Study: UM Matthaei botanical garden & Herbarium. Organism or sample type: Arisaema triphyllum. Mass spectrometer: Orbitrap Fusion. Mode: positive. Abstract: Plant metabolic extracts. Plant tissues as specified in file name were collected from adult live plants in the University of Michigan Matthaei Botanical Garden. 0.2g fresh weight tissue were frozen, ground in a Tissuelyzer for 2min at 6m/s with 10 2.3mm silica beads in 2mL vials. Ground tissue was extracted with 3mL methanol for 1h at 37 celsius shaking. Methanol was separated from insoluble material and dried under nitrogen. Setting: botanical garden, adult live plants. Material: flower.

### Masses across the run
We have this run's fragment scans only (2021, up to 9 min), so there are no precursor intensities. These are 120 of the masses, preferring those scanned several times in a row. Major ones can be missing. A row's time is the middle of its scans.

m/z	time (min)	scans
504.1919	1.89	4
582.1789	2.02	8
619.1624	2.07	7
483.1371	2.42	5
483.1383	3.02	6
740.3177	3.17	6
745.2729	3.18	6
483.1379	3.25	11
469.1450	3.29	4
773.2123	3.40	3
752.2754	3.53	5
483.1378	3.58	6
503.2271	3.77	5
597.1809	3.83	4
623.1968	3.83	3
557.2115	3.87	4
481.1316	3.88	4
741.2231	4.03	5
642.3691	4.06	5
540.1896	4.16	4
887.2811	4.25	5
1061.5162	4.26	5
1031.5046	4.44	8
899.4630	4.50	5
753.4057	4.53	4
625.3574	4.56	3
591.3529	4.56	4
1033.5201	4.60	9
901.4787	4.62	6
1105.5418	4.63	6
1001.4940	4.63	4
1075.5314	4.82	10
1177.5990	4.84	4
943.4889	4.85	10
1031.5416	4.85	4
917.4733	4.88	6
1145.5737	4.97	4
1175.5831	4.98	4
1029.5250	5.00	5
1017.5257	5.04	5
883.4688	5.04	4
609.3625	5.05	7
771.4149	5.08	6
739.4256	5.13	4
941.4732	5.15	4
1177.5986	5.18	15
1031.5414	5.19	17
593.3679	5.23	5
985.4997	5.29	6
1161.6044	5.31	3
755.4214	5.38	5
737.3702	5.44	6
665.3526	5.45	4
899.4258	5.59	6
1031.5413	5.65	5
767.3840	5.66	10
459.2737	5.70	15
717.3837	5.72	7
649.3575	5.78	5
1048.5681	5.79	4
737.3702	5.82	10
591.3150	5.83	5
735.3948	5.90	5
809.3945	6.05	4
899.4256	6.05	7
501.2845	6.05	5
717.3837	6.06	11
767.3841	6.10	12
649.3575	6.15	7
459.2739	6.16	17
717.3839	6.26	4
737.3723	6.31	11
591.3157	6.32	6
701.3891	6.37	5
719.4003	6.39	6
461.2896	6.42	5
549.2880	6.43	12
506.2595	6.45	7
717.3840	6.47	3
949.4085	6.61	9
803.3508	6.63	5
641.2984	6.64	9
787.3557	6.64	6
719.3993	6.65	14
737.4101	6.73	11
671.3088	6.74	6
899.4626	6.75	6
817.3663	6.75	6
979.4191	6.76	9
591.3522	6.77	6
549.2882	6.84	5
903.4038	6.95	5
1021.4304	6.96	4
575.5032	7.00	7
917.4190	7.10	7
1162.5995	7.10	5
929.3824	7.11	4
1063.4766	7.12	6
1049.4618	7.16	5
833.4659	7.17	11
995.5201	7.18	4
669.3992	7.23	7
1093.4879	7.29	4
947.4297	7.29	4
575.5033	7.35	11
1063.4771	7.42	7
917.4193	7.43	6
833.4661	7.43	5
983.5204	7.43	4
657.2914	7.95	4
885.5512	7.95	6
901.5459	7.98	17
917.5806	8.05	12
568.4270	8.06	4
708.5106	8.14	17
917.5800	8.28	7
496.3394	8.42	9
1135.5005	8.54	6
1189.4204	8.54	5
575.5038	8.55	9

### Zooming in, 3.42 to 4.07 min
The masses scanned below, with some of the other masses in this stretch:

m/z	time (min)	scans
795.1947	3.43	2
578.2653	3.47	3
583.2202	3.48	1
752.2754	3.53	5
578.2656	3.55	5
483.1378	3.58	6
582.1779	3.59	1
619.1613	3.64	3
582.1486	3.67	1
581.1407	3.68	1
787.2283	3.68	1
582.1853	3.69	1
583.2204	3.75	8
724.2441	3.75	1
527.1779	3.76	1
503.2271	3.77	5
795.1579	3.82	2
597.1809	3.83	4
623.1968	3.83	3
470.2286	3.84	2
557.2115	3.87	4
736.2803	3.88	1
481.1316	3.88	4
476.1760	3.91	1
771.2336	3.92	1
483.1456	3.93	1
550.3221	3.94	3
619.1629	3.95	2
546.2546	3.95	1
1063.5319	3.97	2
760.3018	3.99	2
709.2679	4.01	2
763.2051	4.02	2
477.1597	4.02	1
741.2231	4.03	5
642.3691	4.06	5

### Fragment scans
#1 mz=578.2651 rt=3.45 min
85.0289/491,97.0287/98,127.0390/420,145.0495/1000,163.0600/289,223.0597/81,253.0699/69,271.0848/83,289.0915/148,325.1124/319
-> Tentatively CCCCOC1OC(COC2OC(COC3OC(CO)C(O)C(O)C3O)C(O)C(O)C2O)C(O)C(O)C1O or a related isomer (C22H40O16, [M+NH4]+).
Fragment ions:
  m/z 85.0289 C4H5O2+
  m/z 97.0287 C5H5O2+
  m/z 163.0600 C6H11O5+
  m/z 223.0597 C11H11O5+
  m/z 253.0699 C12H13O6+
  m/z 289.0915 C12H17O8+
  m/z 325.1124 C12H21O10+

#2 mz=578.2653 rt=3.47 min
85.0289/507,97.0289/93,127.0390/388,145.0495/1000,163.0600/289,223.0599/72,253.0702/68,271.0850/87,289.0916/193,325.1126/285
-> Tentatively CCCCOC1OC(COC2OC(COC3OC(CO)C(O)C(O)C3O)C(O)C(O)C2O)C(O)C(O)C1O or a related isomer (C22H40O16, [M+NH4]+).
Fragment ions:
  m/z 85.0289 C4H5O2+
  m/z 97.0289 C5H5O2+
  m/z 163.0600 C6H11O5+
  m/z 223.0599 C11H11O5+
  m/z 253.0702 C12H13O6+
  m/z 289.0916 C12H17O8+
  m/z 325.1126 C12H21O10+

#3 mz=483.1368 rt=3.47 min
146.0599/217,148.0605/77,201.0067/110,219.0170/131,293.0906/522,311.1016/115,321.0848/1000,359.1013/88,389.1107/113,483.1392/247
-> Best ion formula, uncertain: C22H24N2NaO9+.
Fragment ions:
  m/z 146.0599 C9H8NO+
  m/z 148.0605 C5H10NO4+
  m/z 293.0906 C15H14N2NaO3+
  m/z 321.0848 C16H14N2NaO4+
  m/z 359.1013 C19H16N2NaO4+
  m/z 389.1107 C20H18N2NaO5+ (C2H6O4 lost)
  m/z 483.1392 C22H24N2NaO9+ (precursor)

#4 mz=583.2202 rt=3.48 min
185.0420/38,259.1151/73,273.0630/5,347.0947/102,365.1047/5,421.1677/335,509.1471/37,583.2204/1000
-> Likely formula C22H40O16 ([M+Na]+, ion C22H40NaO16+). Class: Organooxygen compounds.
Fragment ions:
  m/z 185.0420 C6H10NaO5+
  m/z 259.1151 C10H20NaO6+
  m/z 347.0947 C12H20NaO10+
  m/z 421.1677 C16H30NaO11+
  m/z 509.1471 C18H30NaO15+ (C4H10O lost)
  m/z 583.2204 C22H40NaO16+ (precursor)
Candidates for C22H40O16 [M+Na]+, with the chance of each:
  CCCCOC1OC(CO)C(O)C(O)C1OC1OC(CO)C(O)C(O)C1OC1OC(CO)C(O)C(O)C1O (in silico) (7%)
  CCCCOC1OC(CO)C(OC2OC(CO)C(OC3OC(CO)C(O)C(O)C3O)C(O)C2O)C(O)C1O (4%)
  other (89%)

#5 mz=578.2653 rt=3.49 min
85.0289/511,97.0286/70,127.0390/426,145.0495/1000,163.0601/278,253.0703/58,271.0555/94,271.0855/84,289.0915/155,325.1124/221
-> Tentatively CCCCOC1OC(COC2OC(COC3OC(CO)C(O)C(O)C3O)C(O)C(O)C2O)C(O)C(O)C1O or a related isomer (C22H40O16, [M+NH4]+).
Fragment ions:
  m/z 85.0289 C4H5O2+
  m/z 97.0286 C5H5O2+
  m/z 163.0601 C6H11O5+
  m/z 253.0703 C12H13O6+
  m/z 289.0915 C12H17O8+
  m/z 325.1124 C12H21O10+

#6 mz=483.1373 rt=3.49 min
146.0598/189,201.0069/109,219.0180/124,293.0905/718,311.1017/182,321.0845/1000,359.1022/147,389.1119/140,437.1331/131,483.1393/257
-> Best ion formula, uncertain: C22H24N2NaO9+.
Fragment ions:
  m/z 146.0598 C9H8NO+
  m/z 293.0905 C15H14N2NaO3+
  m/z 311.1017 C17H15N2O4+
  m/z 321.0845 C16H14N2NaO4+
  m/z 359.1022 C21H15N2O4+
  m/z 389.1119 C20H18N2NaO5+ (C2H6O4 lost)
  m/z 437.1331 C21H22N2NaO7+ (CH2O2 lost)
  m/z 483.1393 C22H24N2NaO9+ (precursor)

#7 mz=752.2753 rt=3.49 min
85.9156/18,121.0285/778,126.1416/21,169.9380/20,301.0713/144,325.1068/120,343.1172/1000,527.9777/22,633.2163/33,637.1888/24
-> Formula candidates: C35H46NO17+ 0.82. The first would be C35H42O17 as [M+NH4]+. Assuming C35H46NO17+: fragment formulas: 343.1172 C19H19O6+, 325.1068 C19H17O5+, 301.0713 C16H13O6+, 121.0285 C7H5O2+.

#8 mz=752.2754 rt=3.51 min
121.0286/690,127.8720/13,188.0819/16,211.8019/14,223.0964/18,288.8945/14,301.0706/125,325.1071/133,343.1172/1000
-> Formula candidates: C35H46NO17+ 0.67. The first would be C35H42O17 as [M+NH4]+. Assuming C35H46NO17+: fragment formulas: 343.1172 C19H19O6+, 325.1071 C19H17O5+, 301.0706 C16H13O6+, 121.0286 C7H5O2+.

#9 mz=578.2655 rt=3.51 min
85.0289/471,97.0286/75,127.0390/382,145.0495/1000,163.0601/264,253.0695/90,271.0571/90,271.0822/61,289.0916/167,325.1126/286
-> Tentatively CCCCOC1OC(COC2OC(COC3OC(CO)C(O)C(O)C3O)C(O)C(O)C2O)C(O)C(O)C1O or a related isomer (C22H40O16, [M+NH4]+).
Fragment ions:
  m/z 85.0289 C4H5O2+
  m/z 97.0286 C5H5O2+
  m/z 163.0601 C6H11O5+
  m/z 271.0822 C12H15O7+
  m/z 289.0916 C12H17O8+
  m/z 325.1126 C12H21O10+

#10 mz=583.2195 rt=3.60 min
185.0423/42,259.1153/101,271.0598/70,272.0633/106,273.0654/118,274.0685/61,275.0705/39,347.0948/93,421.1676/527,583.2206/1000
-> Likely formula C22H40O16 ([M+Na]+, ion C22H40NaO16+).
Fragment ions:
  m/z 185.0423 C6H10NaO5+
  m/z 259.1153 C10H20NaO6+
  m/z 271.0598 C15H11O5+
  m/z 274.0685 C11H14O8+•
  m/z 347.0948 C12H20NaO10+
  m/z 421.1676 C16H30NaO11+
  m/z 583.2206 C22H40NaO16+ (precursor)
Candidates for C22H40O16 [M+Na]+, with the chance of each:
  CCCCOC1OC(CO)C(O)C(O)C1OC1OC(CO)C(O)C(O)C1OC1OC(CO)C(O)C(O)C1O (in silico) (7%)
  CCCCOC1OC(CO)C(OC2OC(CO)C(OC3OC(CO)C(O)C(O)C3O)C(O)C2O)C(O)C1O (4%)
  other (89%)

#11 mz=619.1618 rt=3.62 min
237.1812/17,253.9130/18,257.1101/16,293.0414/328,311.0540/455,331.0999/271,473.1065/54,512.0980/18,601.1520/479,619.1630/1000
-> Likely formula C27H32O15 ([M+Na]+, ion C27H32NaO15+).
Fragment ions:
  m/z 293.0414 C15H10NaO5+
  m/z 311.0540 C17H11O6+
  m/z 331.0999 C12H20NaO9+
  m/z 473.1065 C21H22NaO11+
  m/z 601.1520 C27H30NaO14+ (H2O lost)
  m/z 619.1630 C27H32NaO15+ (precursor)

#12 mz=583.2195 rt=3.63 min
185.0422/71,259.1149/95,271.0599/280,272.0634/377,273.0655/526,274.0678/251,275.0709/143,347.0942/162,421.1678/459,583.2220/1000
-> Likely formula C22H40O16 ([M+Na]+, ion C22H40NaO16+). Class: Organooxygen compounds. This scan alone may not settle the call.
Fragment ions:
  m/z 185.0422 C6H10NaO5+
  m/z 259.1149 C10H20NaO6+
  m/z 271.0599 C15H11O5+
  m/z 347.0942 C12H20NaO10+
  m/z 421.1678 C16H30NaO11+
  m/z 583.2220 C22H40NaO16+ (precursor)
Candidates for C22H40O16 [M+Na]+, with the chance of each:
  CCCCOC1OC(CO)C(O)C(O)C1OC1OC(CO)C(O)C(O)C1OC1OC(CO)C(O)C(O)C1O (in silico) (6%)
  CCCCOC1OC(CO)C(OC2OC(CO)C(OC3OC(CO)C(O)C(O)C3O)C(O)C2O)C(O)C1O (4%)
  other (90%)

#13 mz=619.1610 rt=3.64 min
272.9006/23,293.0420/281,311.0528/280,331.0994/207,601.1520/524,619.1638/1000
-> Likely formula C27H32O15 ([M+Na]+, ion C27H32NaO15+).
Fragment ions:
  m/z 293.0420 C15H10NaO5+
  m/z 311.0528 C15H12NaO6+
  m/z 331.0994 C12H20NaO9+
  m/z 601.1520 C27H30NaO14+ (H2O lost)
  m/z 619.1638 C27H32NaO15+ (precursor)

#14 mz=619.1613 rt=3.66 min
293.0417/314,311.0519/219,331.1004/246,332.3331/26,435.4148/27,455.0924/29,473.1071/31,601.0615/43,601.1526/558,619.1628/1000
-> Likely formula C27H32O15 ([M+Na]+, ion C27H32NaO15+).
Fragment ions:
  m/z 293.0417 C15H10NaO5+
  m/z 311.0519 C15H12NaO6+
  m/z 331.1004 C12H20NaO9+
  m/z 473.1071 C23H21O11+
  m/z 601.1526 C27H30NaO14+ (H2O lost)
  m/z 619.1628 C27H32NaO15+ (precursor)

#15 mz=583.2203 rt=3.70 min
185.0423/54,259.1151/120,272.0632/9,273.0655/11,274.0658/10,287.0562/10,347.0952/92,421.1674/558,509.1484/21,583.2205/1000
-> Likely formula C22H40O16 ([M+Na]+, ion C22H40NaO16+).
Fragment ions:
  m/z 185.0423 C6H10NaO5+
  m/z 259.1151 C10H20NaO6+
  m/z 347.0952 C12H20NaO10+
  m/z 421.1674 C16H30NaO11+
  m/z 583.2205 C22H40NaO16+ (precursor)
Candidates for C22H40O16 [M+Na]+, with the chance of each:
  CCCCOC1OC(CO)C(O)C(O)C1OC1OC(CO)C(O)C(O)C1OC1OC(CO)C(O)C(O)C1O (in silico) (7%)
  CCCCOC1OC(CO)C(OC2OC(CO)C(OC3OC(CO)C(O)C(O)C3O)C(O)C2O)C(O)C1O (4%)
  other (89%)

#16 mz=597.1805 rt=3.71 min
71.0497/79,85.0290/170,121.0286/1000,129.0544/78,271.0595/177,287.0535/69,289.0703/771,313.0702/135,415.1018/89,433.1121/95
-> Likely formula C27H32O15 ([M+H]+, ion C27H33O15+).
Fragment ions:
  m/z 71.0497 C4H7O+
  m/z 85.0290 C4H5O2+
  m/z 121.0286 C7H5O2+
  m/z 271.0595 C15H11O5+
  m/z 289.0703 C15H13O6+
  m/z 313.0702 C17H13O6+
  m/z 415.1018 C21H19O9+
  m/z 433.1121 C21H21O10+

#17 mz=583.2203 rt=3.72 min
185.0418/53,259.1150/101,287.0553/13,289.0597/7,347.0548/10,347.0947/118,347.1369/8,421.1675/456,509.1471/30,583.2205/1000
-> Likely formula C22H40O16 ([M+Na]+, ion C22H40NaO16+).
Fragment ions:
  m/z 185.0418 C6H10NaO5+
  m/z 259.1150 C10H20NaO6+
  m/z 347.0947 C12H20NaO10+
  m/z 421.1675 C16H30NaO11+
  m/z 509.1471 C18H30NaO15+ (C4H10O lost)
  m/z 583.2205 C22H40NaO16+ (precursor)
Candidates for C22H40O16 [M+Na]+, with the chance of each:
  CCCCOC1OC(CO)C(O)C(O)C1OC1OC(CO)C(O)C(O)C1OC1OC(CO)C(O)C(O)C1O (in silico) (7%)
  CCCCOC1OC(CO)C(OC2OC(CO)C(OC3OC(CO)C(O)C(O)C3O)C(O)C2O)C(O)C1O (4%)
  other (89%)

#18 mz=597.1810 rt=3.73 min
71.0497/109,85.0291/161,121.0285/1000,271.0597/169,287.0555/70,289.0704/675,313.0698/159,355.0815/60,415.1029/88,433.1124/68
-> Likely formula C27H32O15 ([M+H]+, ion C27H33O15+).
Fragment ions:
  m/z 71.0497 C4H7O+
  m/z 85.0291 C4H5O2+
  m/z 121.0285 C7H5O2+
  m/z 271.0597 C15H11O5+
  m/z 287.0555 C15H11O6+
  m/z 289.0704 C15H13O6+
  m/z 313.0698 C17H13O6+
  m/z 355.0815 C19H15O7+
  m/z 415.1029 C21H19O9+
  m/z 433.1124 C21H21O10+

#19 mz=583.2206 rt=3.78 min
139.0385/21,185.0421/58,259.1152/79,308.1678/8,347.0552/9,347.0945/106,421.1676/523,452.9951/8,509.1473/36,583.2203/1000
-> Likely formula C22H40O16 ([M+Na]+, ion C22H40NaO16+).
Fragment ions:
  m/z 139.0385 C7H7O3+
  m/z 185.0421 C6H10NaO5+
  m/z 259.1152 C10H20NaO6+
  m/z 347.0945 C12H20NaO10+
  m/z 421.1676 C16H30NaO11+
  m/z 509.1473 C18H30NaO15+ (C4H10O lost)
  m/z 583.2203 C22H40NaO16+ (precursor)
Candidates for C22H40O16 [M+Na]+, with the chance of each:
  CCCCOC1OC(CO)C(O)C(O)C1OC1OC(CO)C(O)C(O)C1OC1OC(CO)C(O)C(O)C1O (in silico) (7%)
  CCCCOC1OC(CO)C(OC2OC(CO)C(OC3OC(CO)C(O)C(O)C3O)C(O)C2O)C(O)C1O (4%)
  other (89%)

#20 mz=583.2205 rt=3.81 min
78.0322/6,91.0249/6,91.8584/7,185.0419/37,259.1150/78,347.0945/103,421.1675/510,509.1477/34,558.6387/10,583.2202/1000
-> Likely formula C22H40O16 ([M+Na]+, ion C22H40NaO16+). Class: Organooxygen compounds.
Fragment ions:
  m/z 185.0419 C6H10NaO5+
  m/z 259.1150 C10H20NaO6+
  m/z 347.0945 C12H20NaO10+
  m/z 421.1675 C16H30NaO11+
  m/z 509.1477 C18H30NaO15+ (C4H10O lost)
  m/z 583.2202 C22H40NaO16+ (precursor)
Candidates for C22H40O16 [M+Na]+, with the chance of each:
  CCCCOC1OC(CO)C(O)C(O)C1OC1OC(CO)C(O)C(O)C1OC1OC(CO)C(O)C(O)C1O (in silico) (7%)
  CCCCOC1OC(CO)C(OC2OC(CO)C(OC3OC(CO)C(O)C(O)C3O)C(O)C2O)C(O)C1O (4%)
  other (89%)

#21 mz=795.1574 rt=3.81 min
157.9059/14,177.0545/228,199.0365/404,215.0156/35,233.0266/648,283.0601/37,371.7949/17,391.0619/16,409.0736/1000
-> Composition C32H36NaO22+; not identified further.
Fragment ions:
  m/z 177.0545 C10H9O3+
  m/z 199.0365 C10H8NaO3+
  m/z 233.0266 C6H10NaO8+
  m/z 409.0736 C16H18NaO11+

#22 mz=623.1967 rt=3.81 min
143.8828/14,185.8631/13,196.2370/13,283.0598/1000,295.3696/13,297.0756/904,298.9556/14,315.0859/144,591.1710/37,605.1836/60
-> Likely formula C29H34O15 ([M+H]+, ion C29H35O15+).
Fragment ions:
  m/z 283.0598 C16H11O5+
  m/z 297.0756 C17H13O5+
  m/z 315.0859 C17H15O6+

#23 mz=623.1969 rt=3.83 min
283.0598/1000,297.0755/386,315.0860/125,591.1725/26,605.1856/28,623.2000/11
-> Composition C29H35O15+; not identified further.
Fragment ions:
  m/z 283.0598 C16H11O5+
  m/z 297.0755 C17H13O5+
  m/z 315.0860 C17H15O6+
  m/z 623.2000 C29H35O15+ (precursor)

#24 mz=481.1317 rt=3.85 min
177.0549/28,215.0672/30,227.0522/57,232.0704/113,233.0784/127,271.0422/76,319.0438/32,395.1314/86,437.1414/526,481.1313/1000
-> Likely formula C20H26O12 ([M+Na]+, ion C20H26NaO12+). Class: Organooxygen compounds.
Fragment ions:
  m/z 177.0549 C10H9O3+
  m/z 215.0672 C11H12NaO3+
  m/z 227.0522 C8H12NaO6+
  m/z 232.0704 C11H13NaO4+•
  m/z 233.0784 C11H14NaO4+
  m/z 271.0422 C9H12NaO8+
  m/z 395.1314 C17H24NaO9+ (C3H2O3 lost)
  m/z 437.1414 C19H26NaO10+ (CO2 lost)
  m/z 481.1313 C20H26NaO12+ (precursor)
Candidates for C20H26O12 [M+Na]+, with the chance of each:
  COc1cc(C=CCO)cc(OC)c1OC1OC(COC(=O)CC(=O)O)C(O)C(O)C1O (in silico) (20%)
  other (80%)

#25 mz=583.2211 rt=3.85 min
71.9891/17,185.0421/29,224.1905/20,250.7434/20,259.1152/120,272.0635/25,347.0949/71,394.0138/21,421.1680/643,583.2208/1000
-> Likely formula C22H40O16 ([M+Na]+, ion C22H40NaO16+). Class: Organooxygen compounds.
Fragment ions:
  m/z 185.0421 C6H10NaO5+
  m/z 259.1152 C10H20NaO6+
  m/z 347.0949 C12H20NaO10+
  m/z 421.1680 C16H30NaO11+
  m/z 583.2208 C22H40NaO16+ (precursor)
Candidates for C22H40O16 [M+Na]+, with the chance of each:
  CCCCOC1OC(CO)C(O)C(O)C1OC1OC(CO)C(O)C(O)C1OC1OC(CO)C(O)C(O)C1O (in silico) (7%)
  CCCCOC1OC(CO)C(OC2OC(CO)C(OC3OC(CO)C(O)C(O)C3O)C(O)C2O)C(O)C1O (4%)
  other (89%)

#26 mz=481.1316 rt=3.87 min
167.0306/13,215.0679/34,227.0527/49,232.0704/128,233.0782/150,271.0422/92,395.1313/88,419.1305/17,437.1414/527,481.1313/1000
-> Likely formula C20H26O12 ([M+Na]+, ion C20H26NaO12+).
Fragment ions:
  m/z 215.0679 C11H12NaO3+
  m/z 227.0527 C8H12NaO6+
  m/z 232.0704 C11H13NaO4+•
  m/z 233.0782 C11H14NaO4+
  m/z 271.0422 C9H12NaO8+
  m/z 395.1313 C17H24NaO9+ (C3H2O3 lost)
  m/z 437.1414 C19H26NaO10+ (CO2 lost)
  m/z 481.1313 C20H26NaO12+ (precursor)
Candidates for C20H26O12 [M+Na]+, with the chance of each:
  COc1cc(C=CCO)cc(OC)c1OC1OC(COC(=O)CC(=O)O)C(O)C(O)C1O (in silico) (20%)
  other (80%)

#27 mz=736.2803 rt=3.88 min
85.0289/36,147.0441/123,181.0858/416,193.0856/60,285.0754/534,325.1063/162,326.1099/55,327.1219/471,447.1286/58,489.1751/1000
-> Best ion formula, uncertain: C35H46NO16+.
Fragment ions:
  m/z 147.0441 C9H7O2+
  m/z 181.0858 C10H13O3+
  m/z 193.0856 C11H13O3+
  m/z 285.0754 C16H13O5+
  m/z 325.1063 C19H17O5+
  m/z 327.1219 C19H19O5+
  m/z 447.1286 C22H23O10+
  m/z 489.1751 C25H29O10+

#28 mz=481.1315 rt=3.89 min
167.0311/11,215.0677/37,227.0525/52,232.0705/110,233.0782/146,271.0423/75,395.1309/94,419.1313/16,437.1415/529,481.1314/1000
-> Likely formula C20H26O12 ([M+Na]+, ion C20H26NaO12+).
Fragment ions:
  m/z 215.0677 C11H12NaO3+
  m/z 227.0525 C8H12NaO6+
  m/z 232.0705 C11H13NaO4+•
  m/z 233.0782 C11H14NaO4+
  m/z 271.0423 C9H12NaO8+
  m/z 395.1309 C17H24NaO9+ (C3H2O3 lost)
  m/z 437.1415 C19H26NaO10+ (CO2 lost)
  m/z 481.1314 C20H26NaO12+ (precursor)
Candidates for C20H26O12 [M+Na]+, with the chance of each:
  COc1cc(C=CCO)cc(OC)c1OC1OC(COC(=O)CC(=O)O)C(O)C(O)C1O (in silico) (20%)
  other (80%)

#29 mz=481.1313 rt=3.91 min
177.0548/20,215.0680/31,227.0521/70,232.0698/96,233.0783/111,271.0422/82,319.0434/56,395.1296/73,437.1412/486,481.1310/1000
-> Likely formula C20H26O12 ([M+Na]+, ion C20H26NaO12+).
Fragment ions:
  m/z 177.0548 C10H9O3+
  m/z 215.0680 C11H12NaO3+
  m/z 227.0521 C8H12NaO6+
  m/z 232.0698 C11H13NaO4+•
  m/z 233.0783 C11H14NaO4+
  m/z 271.0422 C9H12NaO8+
  m/z 319.0434 C13H12NaO8+
  m/z 437.1412 C19H26NaO10+ (CO2 lost)
  m/z 481.1310 C20H26NaO12+ (precursor)
Candidates for C20H26O12 [M+Na]+, with the chance of each:
  COc1cc(C=CCO)cc(OC)c1OC1OC(COC(=O)CC(=O)O)C(O)C(O)C1O (in silico) (20%)
  other (80%)

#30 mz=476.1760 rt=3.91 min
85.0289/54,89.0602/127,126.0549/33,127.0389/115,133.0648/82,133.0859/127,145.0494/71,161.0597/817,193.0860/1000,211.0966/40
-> Comes out with scan 24, and together they fit one molecule, C20H26O12, as [M+Na]+ there and [M+NH4]+ here. So this ion is probably C20H30NO12+.
Fragment ions:
  m/z 85.0289 C4H5O2+
  m/z 89.0602 C4H9O2+
  m/z 133.0648 C9H9O+
  m/z 133.0859 C6H13O3+
  m/z 161.0597 C10H9O2+
  m/z 193.0860 C11H13O3+
Candidates for C20H26O12 [M+NH4]+, with the chance of each:
  COc1cc(C=CCO)cc(OC)c1OC1OC(COC(=O)CC(=O)O)C(O)C(O)C1O (in silico) (20%)
  other (80%)

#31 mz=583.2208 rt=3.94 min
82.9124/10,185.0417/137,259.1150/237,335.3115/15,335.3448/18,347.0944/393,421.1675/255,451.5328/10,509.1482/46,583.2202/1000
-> Likely formula C22H40O16 ([M+Na]+, ion C22H40NaO16+). Class: Organooxygen compounds.
Fragment ions:
  m/z 185.0417 C6H10NaO5+
  m/z 259.1150 C10H20NaO6+
  m/z 347.0944 C12H20NaO10+
  m/z 421.1675 C16H30NaO11+
  m/z 509.1482 C18H30NaO15+ (C4H10O lost)
  m/z 583.2202 C22H40NaO16+ (precursor)
Candidates for C22H40O16 [M+Na]+, with the chance of each:
  CCCCOC1OC(CO)C(O)C(O)C1OC1OC(CO)C(O)C(O)C1OC1OC(CO)C(O)C(O)C1O (in silico) (7%)
  CCCCOC1OC(CO)C(OC2OC(CO)C(OC3OC(CO)C(O)C(O)C3O)C(O)C2O)C(O)C1O (4%)
  other (89%)

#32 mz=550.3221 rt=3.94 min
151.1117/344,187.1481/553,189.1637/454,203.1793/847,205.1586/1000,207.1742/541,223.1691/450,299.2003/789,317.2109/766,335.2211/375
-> Likely formula C26H44O11 ([M+NH4]+, ion C26H48NO11+).
Fragment ions:
  m/z 151.1117 C10H15O+
  m/z 187.1481 C14H19+
  m/z 189.1637 C14H21+
  m/z 203.1793 C15H23+
  m/z 205.1586 C14H21O+
  m/z 207.1742 C14H23O+
  m/z 223.1691 C14H23O2+
  m/z 299.2003 C20H27O2+

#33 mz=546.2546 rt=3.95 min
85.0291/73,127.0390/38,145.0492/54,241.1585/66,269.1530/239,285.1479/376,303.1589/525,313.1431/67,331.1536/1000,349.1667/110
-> Best ion formula, uncertain: C25H40NO12+.
Fragment ions:
  m/z 85.0291 C4H5O2+
  m/z 241.1585 C17H21O+
  m/z 269.1530 C18H21O2+
  m/z 285.1479 C18H21O3+
  m/z 303.1589 C18H23O4+
  m/z 349.1667 C22H23NO3+•
Candidates for C25H36O12 [M+NH4]+, with the chance of each:
  CC12C(=O)OC3(CCC1O)C1CCC4CC1(CC4(O)COC1OC(CO)C(O)C(O)C1O)C(C(=O)O)C32 (13%)
  other (87%)

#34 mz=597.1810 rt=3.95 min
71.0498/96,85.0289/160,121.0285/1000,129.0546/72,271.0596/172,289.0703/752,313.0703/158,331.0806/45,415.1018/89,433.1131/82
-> Likely formula C27H32O15 ([M+H]+, ion C27H33O15+).
Fragment ions:
  m/z 71.0498 C4H7O+
  m/z 85.0289 C4H5O2+
  m/z 121.0285 C7H5O2+
  m/z 271.0596 C15H11O5+
  m/z 289.0703 C15H13O6+
  m/z 313.0703 C17H13O6+
  m/z 331.0806 C17H15O7+
  m/z 415.1018 C21H19O9+
  m/z 433.1131 C21H21O10+

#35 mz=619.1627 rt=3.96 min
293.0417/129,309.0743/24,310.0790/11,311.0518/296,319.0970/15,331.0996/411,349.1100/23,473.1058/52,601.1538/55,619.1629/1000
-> Likely formula C27H32O15 ([M+Na]+, ion C27H32NaO15+).
Fragment ions:
  m/z 293.0417 C15H10NaO5+
  m/z 309.0743 C16H14NaO5+
  m/z 311.0518 C15H12NaO6+
  m/z 331.0996 C12H20NaO9+
  m/z 349.1100 C12H22NaO10+
  m/z 473.1058 C21H22NaO11+
  m/z 601.1538 C27H30NaO14+ (H2O lost)
  m/z 619.1629 C27H32NaO15+ (precursor)

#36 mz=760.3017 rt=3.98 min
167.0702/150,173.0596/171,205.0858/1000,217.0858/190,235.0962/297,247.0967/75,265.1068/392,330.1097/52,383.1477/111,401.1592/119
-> C34H46O18, seen as [M+NH4]+. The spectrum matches Eleutheroside E, COc1cc(C2OCC3C(c4cc(OC)c(OC5OC(CO)C(O)C(O)C5O)c(OC)c4)OCC23)cc(OC)c1OC1OC(CO)C(O)C(O)C1O (MSI level 2). A positional isomer or stereoisomer could give the same spectrum.
Fragment ions:
  m/z 167.0702 C9H11O3+
  m/z 173.0596 C11H9O2+
  m/z 205.0858 C12H13O3+
  m/z 217.0858 C13H13O3+
  m/z 235.0962 C13H15O4+
  m/z 247.0967 C14H15O4+
  m/z 265.1068 C14H17O5+
  m/z 401.1592 C22H25O7+

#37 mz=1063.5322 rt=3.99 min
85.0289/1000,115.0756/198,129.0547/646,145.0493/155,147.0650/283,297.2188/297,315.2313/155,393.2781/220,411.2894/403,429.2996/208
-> Composition C51H83O23+; not identified further.
Fragment ions:
  m/z 85.0289 C4H5O2+
  m/z 115.0756 C6H11O2+
  m/z 147.0650 C6H11O4+
  m/z 315.2313 C21H31O2+
  m/z 393.2781 C27H37O2+
  m/z 411.2894 C27H39O3+
  m/z 429.2996 C27H41O4+

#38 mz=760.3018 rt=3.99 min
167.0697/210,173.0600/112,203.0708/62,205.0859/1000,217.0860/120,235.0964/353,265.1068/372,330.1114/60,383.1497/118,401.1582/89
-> Putatively Eleutheroside E (C34H46O18, [M+NH4]+): COc1cc(C2OCC3C(c4cc(OC)c(OC5OC(CO)C(O)C(O)C5O)c(OC)c4)OCC23)cc(OC)c1OC1OC(CO)C(O)C(O)C1O Regioisomers cannot be ruled out by MS2.
Fragment ions:
  m/z 167.0697 C9H11O3+
  m/z 173.0600 C11H9O2+
  m/z 205.0859 C12H13O3+
  m/z 217.0860 C13H13O3+
  m/z 235.0964 C13H15O4+
  m/z 265.1068 C14H17O5+
  m/z 383.1497 C22H23O6+

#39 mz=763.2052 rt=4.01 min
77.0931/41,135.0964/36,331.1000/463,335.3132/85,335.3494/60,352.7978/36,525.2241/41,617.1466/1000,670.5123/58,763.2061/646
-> Likely formula C33H40O19 ([M+Na]+, ion C33H40NaO19+).
Fragment ions:
  m/z 331.1000 C12H20NaO9+
  m/z 617.1466 C27H30NaO15+
  m/z 763.2061 C33H40NaO19+ (precursor)
Candidates for C33H40O19 [M+Na]+, with the chance of each:
  Grosvenorine, CC1OC(Oc2c(-c3ccc(O)cc3)oc3cc(OC4OC(C)C(O)C(O)C4OC4OC(CO)C(O)C(O)C4O)cc(O)c3c2=O)C(O)C(O)C1O (16%)
  CC1OC(Oc2c(-c3ccc(O)cc3)oc3cc(OC4OC(CO)C(O)C(O)C4OC4OC(C)C(O)C(O)C4O)cc(O)c3c2=O)C(O)C(O)C1O (15%)
  CC1OC(OCC2OC(Oc3c(-c4ccc(O)cc4)oc4cc(C5OC(CO)C(O)C(O)C5O)cc(O)c4c3=O)C(O)C(O)C2O)C(O)C(O)C1O (11%)
  CC1OC(Oc2cc(O)c3c(=O)c(O)c(-c4ccc(OC5C(CO)OC(OC6C(C)OC(O)C(O)C6O)C(O)C5O)cc4)oc3c2)C(O)C(O)C1O (6%)
  other (52%)

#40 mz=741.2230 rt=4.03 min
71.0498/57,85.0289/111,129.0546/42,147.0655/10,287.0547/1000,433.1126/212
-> Elutes with scan 39, and the two masses fit one molecule, C33H40O19, as [M+Na]+ there and [M+H]+ here. So this ion is probably C33H41O19+.
Fragment ions:
  m/z 71.0498 C4H7O+
  m/z 85.0289 C4H5O2+
  m/z 287.0547 C15H11O6+
  m/z 433.1126 C21H21O10+
Candidates for C33H40O19 [M+H]+, with the chance of each:
  Kaempferol-3-Glucoside-2''-Rhamnoside-7-Rhamnoside, CC1OC(Oc2cc(O)c3c(=O)c(OC4OC(CO)C(O)C(O)C4OC4OC(C)C(O)C(O)C4O)c(-c4ccc(O)cc4)oc3c2)C(O)C(O)C1O (16%)
  CC1OC(Oc2cc(O)c3c(=O)c(OC4OC(C)C(O)C(O)C4OC4OC(CO)C(O)C(O)C4O)c(-c4ccc(O)cc4)oc3c2)C(O)C(O)C1O (10%)
  CC1OC(Oc2c(-c3ccc(O)cc3)oc3cc(OC4OC(CO)C(O)C(O)C4OC4OC(C)C(O)C(O)C4O)cc(O)c3c2=O)C(O)C(O)C1O (9%)
  CC1OC(Oc2cc(O)c3c(=O)c(OC4OC(C)C(OC5OC(CO)C(O)C(O)C5O)C(O)C4O)c(-c4ccc(O)cc4)oc3c2)C(O)C(O)C1O (8%)
  other (57%)

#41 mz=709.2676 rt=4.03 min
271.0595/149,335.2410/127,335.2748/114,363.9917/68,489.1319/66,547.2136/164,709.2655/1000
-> [M+Na]+ of C32H46O16; probably Secoisolariciresinol diglucoside, COc1cc(CC(COC2OC(CO)C(O)C(O)C2O)C(COC2OC(CO)C(O)C(O)C2O)Cc2ccc(O)c(OC)c2)ccc1O or a near isomer.
Fragment ions:
  m/z 271.0595 C15H11O5+
  m/z 363.9917 C11H8O14+•
  m/z 547.2136 C26H36NaO11+
  m/z 709.2655 C32H46NaO16+ (precursor)

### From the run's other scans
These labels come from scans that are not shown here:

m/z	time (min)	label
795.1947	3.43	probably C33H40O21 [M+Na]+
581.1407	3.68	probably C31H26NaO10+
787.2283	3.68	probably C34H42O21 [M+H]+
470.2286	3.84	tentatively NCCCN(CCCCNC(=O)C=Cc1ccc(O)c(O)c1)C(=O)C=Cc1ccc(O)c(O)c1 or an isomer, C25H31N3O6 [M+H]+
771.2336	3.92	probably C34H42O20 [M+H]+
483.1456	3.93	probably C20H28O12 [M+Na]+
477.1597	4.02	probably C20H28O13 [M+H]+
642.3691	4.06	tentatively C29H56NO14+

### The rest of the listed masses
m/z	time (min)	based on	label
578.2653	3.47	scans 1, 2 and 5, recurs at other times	tentatively CCCCOC1OC(COC2OC(COC3OC(CO)C(O)C(O)C3O)C(O)C(O)C2O)C(O)C(O)C1O or an isomer, C22H40O16 [M+NH4]+ (perhaps background, or a peak's tail)
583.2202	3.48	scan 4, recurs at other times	probably C22H40O16 [M+Na]+ (perhaps background, or a peak's tail)
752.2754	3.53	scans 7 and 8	unknown
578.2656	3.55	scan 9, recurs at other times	tentatively CCCCOC1OC(COC2OC(COC3OC(CO)C(O)C(O)C3O)C(O)C(O)C2O)C(O)C(O)C1O or an isomer, C22H40O16 [M+NH4]+ (perhaps background, or a peak's tail)
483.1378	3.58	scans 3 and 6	tentatively C22H24N2NaO9+
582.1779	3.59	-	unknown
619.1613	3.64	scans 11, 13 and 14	probably C27H32O15 [M+Na]+
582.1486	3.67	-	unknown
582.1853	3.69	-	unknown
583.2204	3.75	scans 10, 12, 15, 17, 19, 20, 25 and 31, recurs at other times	probably C22H40O16 [M+Na]+ (perhaps background, or a peak's tail)
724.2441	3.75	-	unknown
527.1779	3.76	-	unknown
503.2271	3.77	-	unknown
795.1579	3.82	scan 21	C32H36NaO22+
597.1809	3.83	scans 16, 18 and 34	probably C27H32O15 [M+H]+
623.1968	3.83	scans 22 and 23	probably C29H34O15 [M+H]+
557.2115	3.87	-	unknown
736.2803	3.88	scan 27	tentatively C35H46NO16+
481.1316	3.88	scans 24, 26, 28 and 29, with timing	probably [M+Na]+ of the molecule that gives 476.1760 (C20H26O12)
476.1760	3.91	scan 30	probably C20H26O12 [M+NH4]+
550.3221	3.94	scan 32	probably C26H44O11 [M+NH4]+
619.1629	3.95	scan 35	probably C27H32O15 [M+Na]+
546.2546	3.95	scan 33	tentatively C25H40NO12+
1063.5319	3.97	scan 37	C51H83O23+
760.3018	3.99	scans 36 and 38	putatively Eleutheroside E or an isomer, C34H46O18 [M+NH4]+
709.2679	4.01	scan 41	likely Secoisolariciresinol diglucoside or an isomer, C32H46O16 [M+Na]+
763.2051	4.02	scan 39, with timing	probably [M+Na]+ of the molecule that gives 741.2231 (C33H40O19)
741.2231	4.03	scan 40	probably C33H40O19 [M+H]+

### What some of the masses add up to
- At 3.91 min, 2 masses probably come from one molecule, C20H26O12: 476.1760 [M+NH4]+ and 481.1316 [M+Na]+.
- At 4.03 min, 2 masses probably come from one molecule, C33H40O19: 741.2231 [M+H]+ and 763.2051 [M+Na]+.